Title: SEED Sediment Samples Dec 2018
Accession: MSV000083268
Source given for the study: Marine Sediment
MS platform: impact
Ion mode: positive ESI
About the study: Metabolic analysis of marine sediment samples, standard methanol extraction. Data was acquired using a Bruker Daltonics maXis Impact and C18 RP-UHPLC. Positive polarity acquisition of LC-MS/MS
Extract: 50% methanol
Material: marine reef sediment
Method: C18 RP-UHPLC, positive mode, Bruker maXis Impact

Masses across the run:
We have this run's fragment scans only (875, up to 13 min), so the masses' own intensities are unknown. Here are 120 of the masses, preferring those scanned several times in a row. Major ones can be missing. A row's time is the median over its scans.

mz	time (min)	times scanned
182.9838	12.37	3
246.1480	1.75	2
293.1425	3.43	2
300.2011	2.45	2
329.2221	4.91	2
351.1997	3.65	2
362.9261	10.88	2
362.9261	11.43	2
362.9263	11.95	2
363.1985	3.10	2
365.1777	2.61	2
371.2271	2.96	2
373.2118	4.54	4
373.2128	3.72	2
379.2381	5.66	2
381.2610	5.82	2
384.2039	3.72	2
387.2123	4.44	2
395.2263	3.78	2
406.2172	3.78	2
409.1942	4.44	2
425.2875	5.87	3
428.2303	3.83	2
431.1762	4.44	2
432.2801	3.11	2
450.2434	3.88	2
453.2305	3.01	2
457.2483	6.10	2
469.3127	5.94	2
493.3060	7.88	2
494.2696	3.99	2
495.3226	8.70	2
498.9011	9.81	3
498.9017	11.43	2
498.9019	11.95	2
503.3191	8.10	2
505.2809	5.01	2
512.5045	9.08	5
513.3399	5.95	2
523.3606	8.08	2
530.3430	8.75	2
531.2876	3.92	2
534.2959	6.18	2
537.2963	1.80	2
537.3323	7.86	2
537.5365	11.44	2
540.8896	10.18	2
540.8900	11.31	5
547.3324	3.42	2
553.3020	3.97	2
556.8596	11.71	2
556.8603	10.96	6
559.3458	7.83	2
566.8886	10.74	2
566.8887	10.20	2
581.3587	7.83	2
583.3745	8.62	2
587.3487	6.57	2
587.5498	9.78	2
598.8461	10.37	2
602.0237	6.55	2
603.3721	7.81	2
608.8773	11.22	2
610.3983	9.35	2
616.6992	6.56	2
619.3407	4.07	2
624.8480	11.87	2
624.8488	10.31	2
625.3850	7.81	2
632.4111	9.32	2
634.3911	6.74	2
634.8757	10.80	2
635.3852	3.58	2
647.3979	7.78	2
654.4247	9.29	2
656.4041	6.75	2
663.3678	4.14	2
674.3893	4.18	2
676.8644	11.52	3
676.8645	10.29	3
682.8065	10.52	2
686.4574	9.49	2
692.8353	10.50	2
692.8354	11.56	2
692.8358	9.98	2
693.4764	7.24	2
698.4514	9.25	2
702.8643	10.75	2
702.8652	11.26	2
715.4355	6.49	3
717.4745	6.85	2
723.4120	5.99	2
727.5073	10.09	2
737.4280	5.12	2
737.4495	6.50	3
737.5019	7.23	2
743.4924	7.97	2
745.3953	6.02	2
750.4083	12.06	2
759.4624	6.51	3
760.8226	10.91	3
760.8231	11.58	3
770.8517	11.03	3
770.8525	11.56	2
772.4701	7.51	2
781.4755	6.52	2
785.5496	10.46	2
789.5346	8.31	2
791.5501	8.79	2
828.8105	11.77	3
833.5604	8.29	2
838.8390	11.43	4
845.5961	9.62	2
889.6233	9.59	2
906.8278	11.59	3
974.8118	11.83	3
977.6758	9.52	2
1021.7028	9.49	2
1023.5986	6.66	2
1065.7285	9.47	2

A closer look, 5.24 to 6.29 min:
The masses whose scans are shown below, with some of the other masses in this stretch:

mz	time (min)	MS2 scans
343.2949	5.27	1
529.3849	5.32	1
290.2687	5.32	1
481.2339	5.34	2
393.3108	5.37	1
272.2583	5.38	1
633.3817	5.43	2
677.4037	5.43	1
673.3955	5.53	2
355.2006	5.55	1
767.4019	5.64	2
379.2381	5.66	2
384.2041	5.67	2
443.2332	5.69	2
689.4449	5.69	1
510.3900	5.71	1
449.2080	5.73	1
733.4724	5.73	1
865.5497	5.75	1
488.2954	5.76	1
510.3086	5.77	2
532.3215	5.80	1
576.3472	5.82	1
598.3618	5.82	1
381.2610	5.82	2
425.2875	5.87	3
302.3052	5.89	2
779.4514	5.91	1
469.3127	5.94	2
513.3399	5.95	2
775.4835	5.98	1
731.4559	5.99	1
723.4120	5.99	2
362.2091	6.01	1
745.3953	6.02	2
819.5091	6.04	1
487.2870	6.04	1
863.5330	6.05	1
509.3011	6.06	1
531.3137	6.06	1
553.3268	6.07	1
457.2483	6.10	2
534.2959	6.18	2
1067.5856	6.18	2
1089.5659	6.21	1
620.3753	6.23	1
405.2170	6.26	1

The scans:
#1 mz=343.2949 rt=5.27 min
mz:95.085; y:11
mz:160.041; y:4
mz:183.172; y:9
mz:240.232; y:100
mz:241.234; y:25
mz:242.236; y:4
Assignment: Composition C19H39N2O3+; not identified further.
Fragment ions: 240.232 = C15H30NO+ | 95.085 = C7H11+

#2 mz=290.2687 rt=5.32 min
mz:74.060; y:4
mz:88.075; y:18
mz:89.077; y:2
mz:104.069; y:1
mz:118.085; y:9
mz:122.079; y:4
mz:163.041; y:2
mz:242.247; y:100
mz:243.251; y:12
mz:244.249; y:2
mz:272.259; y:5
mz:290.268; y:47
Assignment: Composition C16H36NO3+; not identified further. A better scan would help confirm this.
Fragment ions: 290.268 = C16H36NO3+ (precursor) | 272.259 = C16H34NO2+ (H2O lost) | 242.247 = C15H32NO+ (CH4O2 lost) | 88.075 = C4H10NO+

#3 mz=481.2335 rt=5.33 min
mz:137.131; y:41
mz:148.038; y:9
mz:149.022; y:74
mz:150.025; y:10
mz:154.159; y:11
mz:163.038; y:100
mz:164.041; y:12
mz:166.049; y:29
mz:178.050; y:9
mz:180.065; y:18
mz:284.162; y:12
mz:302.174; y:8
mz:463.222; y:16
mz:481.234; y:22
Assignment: Neutral losses: H2O to 463.222. Fragments with one fitting formula: 154.159 C10H20N+.

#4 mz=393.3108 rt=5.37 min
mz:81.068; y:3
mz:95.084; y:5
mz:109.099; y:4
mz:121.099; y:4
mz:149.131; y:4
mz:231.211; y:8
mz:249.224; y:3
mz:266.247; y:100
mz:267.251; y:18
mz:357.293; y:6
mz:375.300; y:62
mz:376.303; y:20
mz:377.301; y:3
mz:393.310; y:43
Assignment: Neutral losses: H2O to 375.300. Candidate ion formulas, none certain: C23H41N2O3+ 0.92. The first would be C23H40N2O3 as [M+H]+. If C23H41N2O3+: fragments: 375.300 C23H39N2O2+, 266.247 C17H32NO+, 231.211 C17H27+.

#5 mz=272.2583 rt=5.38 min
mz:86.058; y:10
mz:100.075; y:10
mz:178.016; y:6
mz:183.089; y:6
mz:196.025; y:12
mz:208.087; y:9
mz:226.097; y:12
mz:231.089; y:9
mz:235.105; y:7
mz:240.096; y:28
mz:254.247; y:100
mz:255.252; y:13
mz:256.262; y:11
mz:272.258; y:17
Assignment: Composition C16H34NO2+; not identified further.
Fragment ions: 272.258 = C16H34NO2+ (precursor) | 254.247 = C16H32NO+ (H2O lost)

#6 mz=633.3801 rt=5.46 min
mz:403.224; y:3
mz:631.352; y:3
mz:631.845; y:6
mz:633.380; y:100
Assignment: Best ion formula, uncertain: C40H49N4O3+. A better scan would help confirm this.

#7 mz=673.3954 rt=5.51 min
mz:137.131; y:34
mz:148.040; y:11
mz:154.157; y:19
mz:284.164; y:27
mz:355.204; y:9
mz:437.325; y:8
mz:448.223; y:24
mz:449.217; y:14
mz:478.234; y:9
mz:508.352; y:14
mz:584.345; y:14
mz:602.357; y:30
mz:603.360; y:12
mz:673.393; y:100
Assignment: Best ion formula, uncertain: C39H53N4O6+.
Fragment ions: 673.393 = C39H53N4O6+ (precursor) | 602.357 = C36H48N3O5+ (C3H5NO lost) | 584.345 = C36H46N3O4+ (C3H7NO2 lost) | 508.352 = C31H46N3O3+ | 478.234 = C27H32N3O5+ | 449.217 = C25H29N4O4+ | 448.223 = C26H30N3O4+ | 437.325 = C26H45O5+ | 355.204 = C26H27O+ | 284.164 = C18H22NO2+ | 148.040 = C8H6NO2+

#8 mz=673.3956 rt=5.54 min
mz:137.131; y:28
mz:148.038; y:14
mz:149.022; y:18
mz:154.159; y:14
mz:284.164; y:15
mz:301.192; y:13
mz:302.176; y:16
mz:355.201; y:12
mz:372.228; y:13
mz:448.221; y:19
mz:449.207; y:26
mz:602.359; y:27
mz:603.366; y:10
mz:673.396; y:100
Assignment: Best ion formula, uncertain: C39H53N4O6+.
Fragment ions: 673.396 = C39H53N4O6+ (precursor) | 602.359 = C36H48N3O5+ (C3H5NO lost) | 449.207 = C26H29N2O5+ | 448.221 = C26H30N3O4+ | 372.228 = C21H30N3O3+ | 355.201 = C21H27N2O3+ | 302.176 = C18H24NO3+ | 301.192 = C18H25N2O2+ | 284.164 = C18H22NO2+ | 154.159 = C10H20N+ | 149.022 = C8H5O3+ | 137.131 = C10H17+

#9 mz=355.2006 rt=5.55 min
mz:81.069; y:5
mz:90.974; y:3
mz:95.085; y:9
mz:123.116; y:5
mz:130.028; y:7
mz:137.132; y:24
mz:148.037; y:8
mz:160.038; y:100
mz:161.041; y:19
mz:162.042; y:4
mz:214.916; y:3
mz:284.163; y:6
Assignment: Best ion formula, uncertain: C21H27N2O3+. Likely class: Isoindoles and derivatives.
Fragment ions: 160.038 = C9H6NO2+ | 137.132 = C10H17+ | 123.116 = C9H15+ | 95.085 = C7H11+

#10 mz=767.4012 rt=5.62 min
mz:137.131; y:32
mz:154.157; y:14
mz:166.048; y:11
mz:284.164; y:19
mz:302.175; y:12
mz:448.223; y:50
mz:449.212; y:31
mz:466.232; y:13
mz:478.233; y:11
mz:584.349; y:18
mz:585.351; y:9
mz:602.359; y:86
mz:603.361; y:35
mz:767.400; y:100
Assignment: Likely formula C44H54N4O8 ([M+H]+, ion C44H55N4O8+).
Fragment ions: 767.400 = C44H55N4O8+ (precursor) | 602.359 = C36H48N3O5+ | 585.351 = C33H49N2O7+ | 478.233 = C27H32N3O5+ | 466.232 = C26H32N3O5+ | 448.223 = C26H30N3O4+ | 302.175 = C18H24NO3+ | 284.164 = C18H22NO2+ | 166.048 = C6H6N4O2+•

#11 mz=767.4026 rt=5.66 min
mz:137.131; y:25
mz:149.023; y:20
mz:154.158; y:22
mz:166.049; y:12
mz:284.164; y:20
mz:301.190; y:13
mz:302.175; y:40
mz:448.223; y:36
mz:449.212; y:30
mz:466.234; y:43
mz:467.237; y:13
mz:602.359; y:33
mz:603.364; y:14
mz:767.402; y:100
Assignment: Likely formula C44H54N4O8 ([M+H]+, ion C44H55N4O8+).
Fragment ions: 767.402 = C44H55N4O8+ (precursor) | 602.359 = C36H48N3O5+ | 466.234 = C26H32N3O5+ | 448.223 = C26H30N3O4+ | 302.175 = C18H24NO3+ | 301.190 = C18H25N2O2+ | 284.164 = C18H22NO2+ | 166.049 = C8H8NO3+ | 154.158 = C10H20N+ | 149.023 = C8H5O3+

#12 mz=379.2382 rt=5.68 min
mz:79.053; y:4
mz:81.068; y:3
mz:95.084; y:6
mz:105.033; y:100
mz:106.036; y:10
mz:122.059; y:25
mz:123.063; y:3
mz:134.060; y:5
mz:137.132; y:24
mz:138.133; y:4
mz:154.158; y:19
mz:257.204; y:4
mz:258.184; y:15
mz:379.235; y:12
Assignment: Tentatively N-[(5-benzamido-1,3,3-trimethylcyclohexyl)methyl]benzamide, CC1(C)CC(NC(=O)c2ccccc2)CC(C)(CNC(=O)c2ccccc2)C1 (C24H30N2O2, [M+H]+).
Fragment ions: 379.235 = C24H31N2O2+ (precursor) | 154.158 = C10H20N+ | 137.132 = C10H17+ | 134.060 = C8H8NO+ | 122.059 = C7H8NO+ | 105.033 = C7H5O+
Structure candidates for C24H30N2O2 [M+H]+, most likely first: N-[(5-benzamido-1,3,3-trimethylcyclohexyl)methyl]benzamide, CC1(C)CC(NC(=O)c2ccccc2)CC(C)(CNC(=O)c2ccccc2)C1, p=65% | N-[4-(2-benzamidopropan-2-yl)-1-methylcyclohexyl]benzamide, CC1(NC(=O)c2ccccc2)CCC(C(C)(C)NC(=O)c2ccccc2)CC1, p=4% | other, p=31%

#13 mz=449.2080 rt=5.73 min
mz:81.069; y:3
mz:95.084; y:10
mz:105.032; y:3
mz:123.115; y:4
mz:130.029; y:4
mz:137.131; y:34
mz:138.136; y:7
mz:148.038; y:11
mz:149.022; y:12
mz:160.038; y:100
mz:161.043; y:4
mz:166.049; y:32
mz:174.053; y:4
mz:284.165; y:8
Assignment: Likely formula C26H28N2O5 ([M+H]+, ion C26H29N2O5+).
Fragment ions: 284.165 = C18H22NO2+ | 166.049 = C8H8NO3+ | 160.038 = C9H6NO2+ | 148.038 = C8H6NO2+ | 137.131 = C10H17+

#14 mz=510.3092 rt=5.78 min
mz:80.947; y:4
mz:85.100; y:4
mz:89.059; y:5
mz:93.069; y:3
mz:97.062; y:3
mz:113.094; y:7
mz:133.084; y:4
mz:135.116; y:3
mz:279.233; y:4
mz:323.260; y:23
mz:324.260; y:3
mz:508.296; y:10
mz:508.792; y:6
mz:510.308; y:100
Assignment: Fragments with one fitting formula: 135.116 C10H15+.

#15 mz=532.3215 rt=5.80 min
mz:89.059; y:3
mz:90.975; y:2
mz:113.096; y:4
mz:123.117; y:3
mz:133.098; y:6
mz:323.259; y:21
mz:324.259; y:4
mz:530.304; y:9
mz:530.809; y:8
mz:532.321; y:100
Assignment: Fragments with one fitting formula: 123.117 C9H15+, 113.096 C7H13O+.

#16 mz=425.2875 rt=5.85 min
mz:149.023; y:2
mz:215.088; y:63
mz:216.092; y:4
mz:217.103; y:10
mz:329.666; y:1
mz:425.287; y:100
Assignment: Likely formula C22H42O6 ([M+Na]+, ion C22H42NaO6+).
Fragment ions: 425.287 = C22H42NaO6+ (precursor) | 215.088 = C8H16NaO5+

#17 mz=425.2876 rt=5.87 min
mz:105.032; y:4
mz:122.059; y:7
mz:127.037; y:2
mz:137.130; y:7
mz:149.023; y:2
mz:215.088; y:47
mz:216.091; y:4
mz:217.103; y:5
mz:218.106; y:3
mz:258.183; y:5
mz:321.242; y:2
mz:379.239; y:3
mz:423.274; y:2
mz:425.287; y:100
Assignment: Likely formula C22H42O6 ([M+Na]+, ion C22H42NaO6+). A better scan would help confirm this.
Fragment ions: 425.287 = C22H42NaO6+ (precursor) | 321.242 = C20H33O3+ | 215.088 = C8H16NaO5+ | 105.032 = C5H6NaO+

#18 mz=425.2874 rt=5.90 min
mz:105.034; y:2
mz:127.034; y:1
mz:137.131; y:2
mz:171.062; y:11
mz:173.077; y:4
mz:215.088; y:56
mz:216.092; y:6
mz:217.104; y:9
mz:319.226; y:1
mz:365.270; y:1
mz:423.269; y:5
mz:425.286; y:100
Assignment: Likely formula C22H42O6 ([M+Na]+, ion C22H42NaO6+).
Fragment ions: 425.286 = C22H42NaO6+ (precursor) | 217.104 = C8H18NaO5+ | 215.088 = C8H16NaO5+ | 171.062 = C6H12NaO4+

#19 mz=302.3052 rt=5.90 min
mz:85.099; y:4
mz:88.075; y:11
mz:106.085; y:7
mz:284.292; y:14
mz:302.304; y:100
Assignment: Composition C18H40NO2+; not identified further.

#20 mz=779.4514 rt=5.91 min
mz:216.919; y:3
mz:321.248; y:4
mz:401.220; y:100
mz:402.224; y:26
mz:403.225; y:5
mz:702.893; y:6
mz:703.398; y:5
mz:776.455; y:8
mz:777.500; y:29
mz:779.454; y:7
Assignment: Likely formula C24H30N2O2 ([2M+Na]+, ion C48H60N4NaO4+). This ion alone may not settle the call.
Fragment ions: 779.454 = C48H60N4NaO4+ (precursor) | 401.220 = C24H30N2NaO2+ | 321.248 = C14H33N4O4+

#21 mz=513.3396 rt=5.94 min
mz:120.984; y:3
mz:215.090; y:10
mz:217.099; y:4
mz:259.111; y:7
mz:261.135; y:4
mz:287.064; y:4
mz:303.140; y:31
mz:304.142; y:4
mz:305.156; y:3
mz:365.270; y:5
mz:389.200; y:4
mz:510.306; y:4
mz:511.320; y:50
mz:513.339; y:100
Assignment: Best ion formula, uncertain: C26H50NaO8+. A better scan would help confirm this.

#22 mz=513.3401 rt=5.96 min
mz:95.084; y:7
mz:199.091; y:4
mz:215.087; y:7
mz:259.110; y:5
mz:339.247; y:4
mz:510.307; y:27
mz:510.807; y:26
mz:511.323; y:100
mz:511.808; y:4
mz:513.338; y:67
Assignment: Best ion formula, uncertain: C26H50NaO8+. A better scan would help confirm this.

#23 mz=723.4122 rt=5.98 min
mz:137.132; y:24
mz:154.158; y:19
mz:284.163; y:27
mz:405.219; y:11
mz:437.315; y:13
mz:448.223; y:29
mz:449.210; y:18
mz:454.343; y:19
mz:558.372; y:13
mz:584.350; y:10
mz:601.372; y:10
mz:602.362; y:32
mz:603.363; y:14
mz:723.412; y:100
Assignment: Likely formula C43H54N4O6 ([M+H]+, ion C43H55N4O6+).
Fragment ions: 723.412 = C43H55N4O6+ (precursor) | 602.362 = C41H48NO3+ | 558.372 = C40H48NO+ | 454.343 = C28H44N3O2+ | 449.210 = C31H29O3+ | 448.223 = C26H30N3O4+ | 437.315 = C28H41N2O2+ | 405.219 = C28H27N3+• | 284.163 = C18H22NO2+ | 154.158 = C10H20N+ | 137.132 = C10H17+

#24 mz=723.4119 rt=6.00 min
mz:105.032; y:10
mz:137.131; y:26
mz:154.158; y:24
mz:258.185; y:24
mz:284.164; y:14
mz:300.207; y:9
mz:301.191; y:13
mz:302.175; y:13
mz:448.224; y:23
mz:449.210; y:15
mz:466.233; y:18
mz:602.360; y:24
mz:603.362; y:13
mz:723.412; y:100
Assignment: Likely formula C43H54N4O6 ([M+H]+, ion C43H55N4O6+).
Fragment ions: 723.412 = C43H55N4O6+ (precursor) | 466.233 = C26H32N3O5+ | 449.210 = C31H29O3+ | 302.175 = C18H24NO3+ | 301.191 = C18H25N2O2+ | 300.207 = C18H26N3O+ | 284.164 = C18H22NO2+ | 258.185 = C17H24NO+ | 137.131 = C10H17+ | 105.032 = C5H3N3+•

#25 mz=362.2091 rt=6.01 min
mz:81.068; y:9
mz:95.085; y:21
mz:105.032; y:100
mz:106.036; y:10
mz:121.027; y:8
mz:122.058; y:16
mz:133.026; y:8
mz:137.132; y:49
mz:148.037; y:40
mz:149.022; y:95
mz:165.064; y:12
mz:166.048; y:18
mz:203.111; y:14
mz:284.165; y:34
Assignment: Fragments with one fitting formula: 137.132 C10H17+, 95.085 C7H11+.

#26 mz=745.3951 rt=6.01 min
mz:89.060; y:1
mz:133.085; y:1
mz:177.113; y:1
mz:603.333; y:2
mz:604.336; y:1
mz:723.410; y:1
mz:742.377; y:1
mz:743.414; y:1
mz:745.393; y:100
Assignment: Appears at about the same time as scan 23, and the two masses fit one molecule, C43H54N4O6, as [M+H]+ there and [M+Na]+ here. So this ion is probably C43H54N4NaO6+.

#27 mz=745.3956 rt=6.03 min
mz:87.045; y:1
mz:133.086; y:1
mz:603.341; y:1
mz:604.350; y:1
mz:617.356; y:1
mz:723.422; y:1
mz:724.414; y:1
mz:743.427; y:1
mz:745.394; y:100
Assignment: Comes out with scan 23, and the two masses fit one molecule, C43H54N4O6, as [M+H]+ there and [M+Na]+ here. The ion is then C43H54N4NaO6+.
Fragment ions: 745.394 = C43H54N4NaO6+ (precursor) | 604.350 = C37H47N3NaO3+ | 87.045 = C4H7O2+

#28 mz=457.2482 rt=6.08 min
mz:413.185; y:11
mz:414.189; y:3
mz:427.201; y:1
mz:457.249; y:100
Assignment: Composition C29H33N2O3+; not identified further. Likely class: Benzopyrans.
Fragment ions: 457.249 = C29H33N2O3+ (precursor) | 427.201 = C27H27N2O3+ (C2H6 lost) | 413.185 = C26H25N2O3+ (C3H8 lost)
Structure candidates, most likely first: CCN(CC)c1ccc2c(-c3ccccc3C(=O)OC)c3ccc(=[N+](CC)CC)cc-3oc2c1 as [M]+, p=26% | CCN(CC)c1ccc2c(c1)Oc1cc(N(CC)CC)ccc1C21OC(=O)c2cc(C)ccc21 as [M+H]+, p=4% | other, p=70%

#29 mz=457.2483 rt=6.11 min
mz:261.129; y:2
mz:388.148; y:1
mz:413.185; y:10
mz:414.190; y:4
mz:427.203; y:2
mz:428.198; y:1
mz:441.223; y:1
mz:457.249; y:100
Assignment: Composition C29H33N2O3+; not identified further. A better scan would help confirm this.
Fragment ions: 457.249 = C29H33N2O3+ (precursor) | 427.203 = C27H27N2O3+ (C2H6 lost) | 413.185 = C26H25N2O3+ (C3H8 lost)

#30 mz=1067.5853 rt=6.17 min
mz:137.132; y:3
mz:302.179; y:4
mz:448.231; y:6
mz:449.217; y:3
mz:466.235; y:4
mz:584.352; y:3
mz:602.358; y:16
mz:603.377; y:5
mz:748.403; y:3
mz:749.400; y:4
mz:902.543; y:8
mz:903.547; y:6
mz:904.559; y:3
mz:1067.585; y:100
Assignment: Fragments with one fitting formula: 137.132 C10H17+.

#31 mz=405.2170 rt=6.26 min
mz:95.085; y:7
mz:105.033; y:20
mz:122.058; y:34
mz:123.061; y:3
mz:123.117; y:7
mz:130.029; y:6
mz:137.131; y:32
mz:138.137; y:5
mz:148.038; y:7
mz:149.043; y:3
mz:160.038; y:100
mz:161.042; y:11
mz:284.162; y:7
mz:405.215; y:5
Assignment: Composition C25H29N2O3+; not identified further. A better scan would help confirm this.

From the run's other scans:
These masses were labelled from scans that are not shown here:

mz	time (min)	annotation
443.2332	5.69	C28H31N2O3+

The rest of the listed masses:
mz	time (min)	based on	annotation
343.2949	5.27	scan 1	C19H39N2O3+
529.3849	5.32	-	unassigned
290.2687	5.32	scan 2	probably C16H36NO3+
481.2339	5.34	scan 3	unassigned
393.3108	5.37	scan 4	unassigned
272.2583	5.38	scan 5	C16H34NO2+
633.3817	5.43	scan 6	tentatively C40H49N4O3+
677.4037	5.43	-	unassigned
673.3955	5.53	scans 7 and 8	tentatively C39H53N4O6+
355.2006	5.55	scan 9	tentatively C21H27N2O3+
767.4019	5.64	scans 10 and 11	probably C44H54N4O8 [M+H]+
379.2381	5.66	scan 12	tentatively N-[(5-benzamido-1,3,3-trimethylcyclohexyl)methyl]benzamide, C24H30N2O2 [M+H]+, usually a lab contaminant
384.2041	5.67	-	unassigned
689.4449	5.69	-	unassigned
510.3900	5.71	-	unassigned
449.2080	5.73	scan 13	probably C26H28N2O5 [M+H]+
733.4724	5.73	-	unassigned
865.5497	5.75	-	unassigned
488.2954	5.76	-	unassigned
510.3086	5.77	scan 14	unassigned
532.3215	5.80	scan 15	unassigned
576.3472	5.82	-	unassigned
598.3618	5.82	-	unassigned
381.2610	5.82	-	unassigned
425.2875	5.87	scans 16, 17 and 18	probably C22H42O6 [M+Na]+
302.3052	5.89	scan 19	probably C18H40NO2+
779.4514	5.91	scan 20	probably C24H30N2O2 [2M+Na]+
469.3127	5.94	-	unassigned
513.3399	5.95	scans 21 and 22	tentatively C26H50NaO8+
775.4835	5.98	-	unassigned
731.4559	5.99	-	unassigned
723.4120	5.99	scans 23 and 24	probably C43H54N4O6 [M+H]+
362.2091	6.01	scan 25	unassigned
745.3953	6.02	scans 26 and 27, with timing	probably [M+Na]+ of the molecule that gives 723.4120 (C43H54N4O6)
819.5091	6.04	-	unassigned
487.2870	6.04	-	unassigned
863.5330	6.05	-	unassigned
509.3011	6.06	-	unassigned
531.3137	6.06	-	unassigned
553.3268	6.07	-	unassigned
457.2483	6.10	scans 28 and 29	C29H33N2O3+
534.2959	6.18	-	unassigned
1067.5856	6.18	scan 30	unassigned
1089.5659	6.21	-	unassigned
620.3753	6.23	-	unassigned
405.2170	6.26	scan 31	probably C25H29N2O3+

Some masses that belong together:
- At 5.99 min, 2 masses probably come from one molecule, C43H54N4O6: 723.4120 [M+H]+ and 745.3953 [M+Na]+.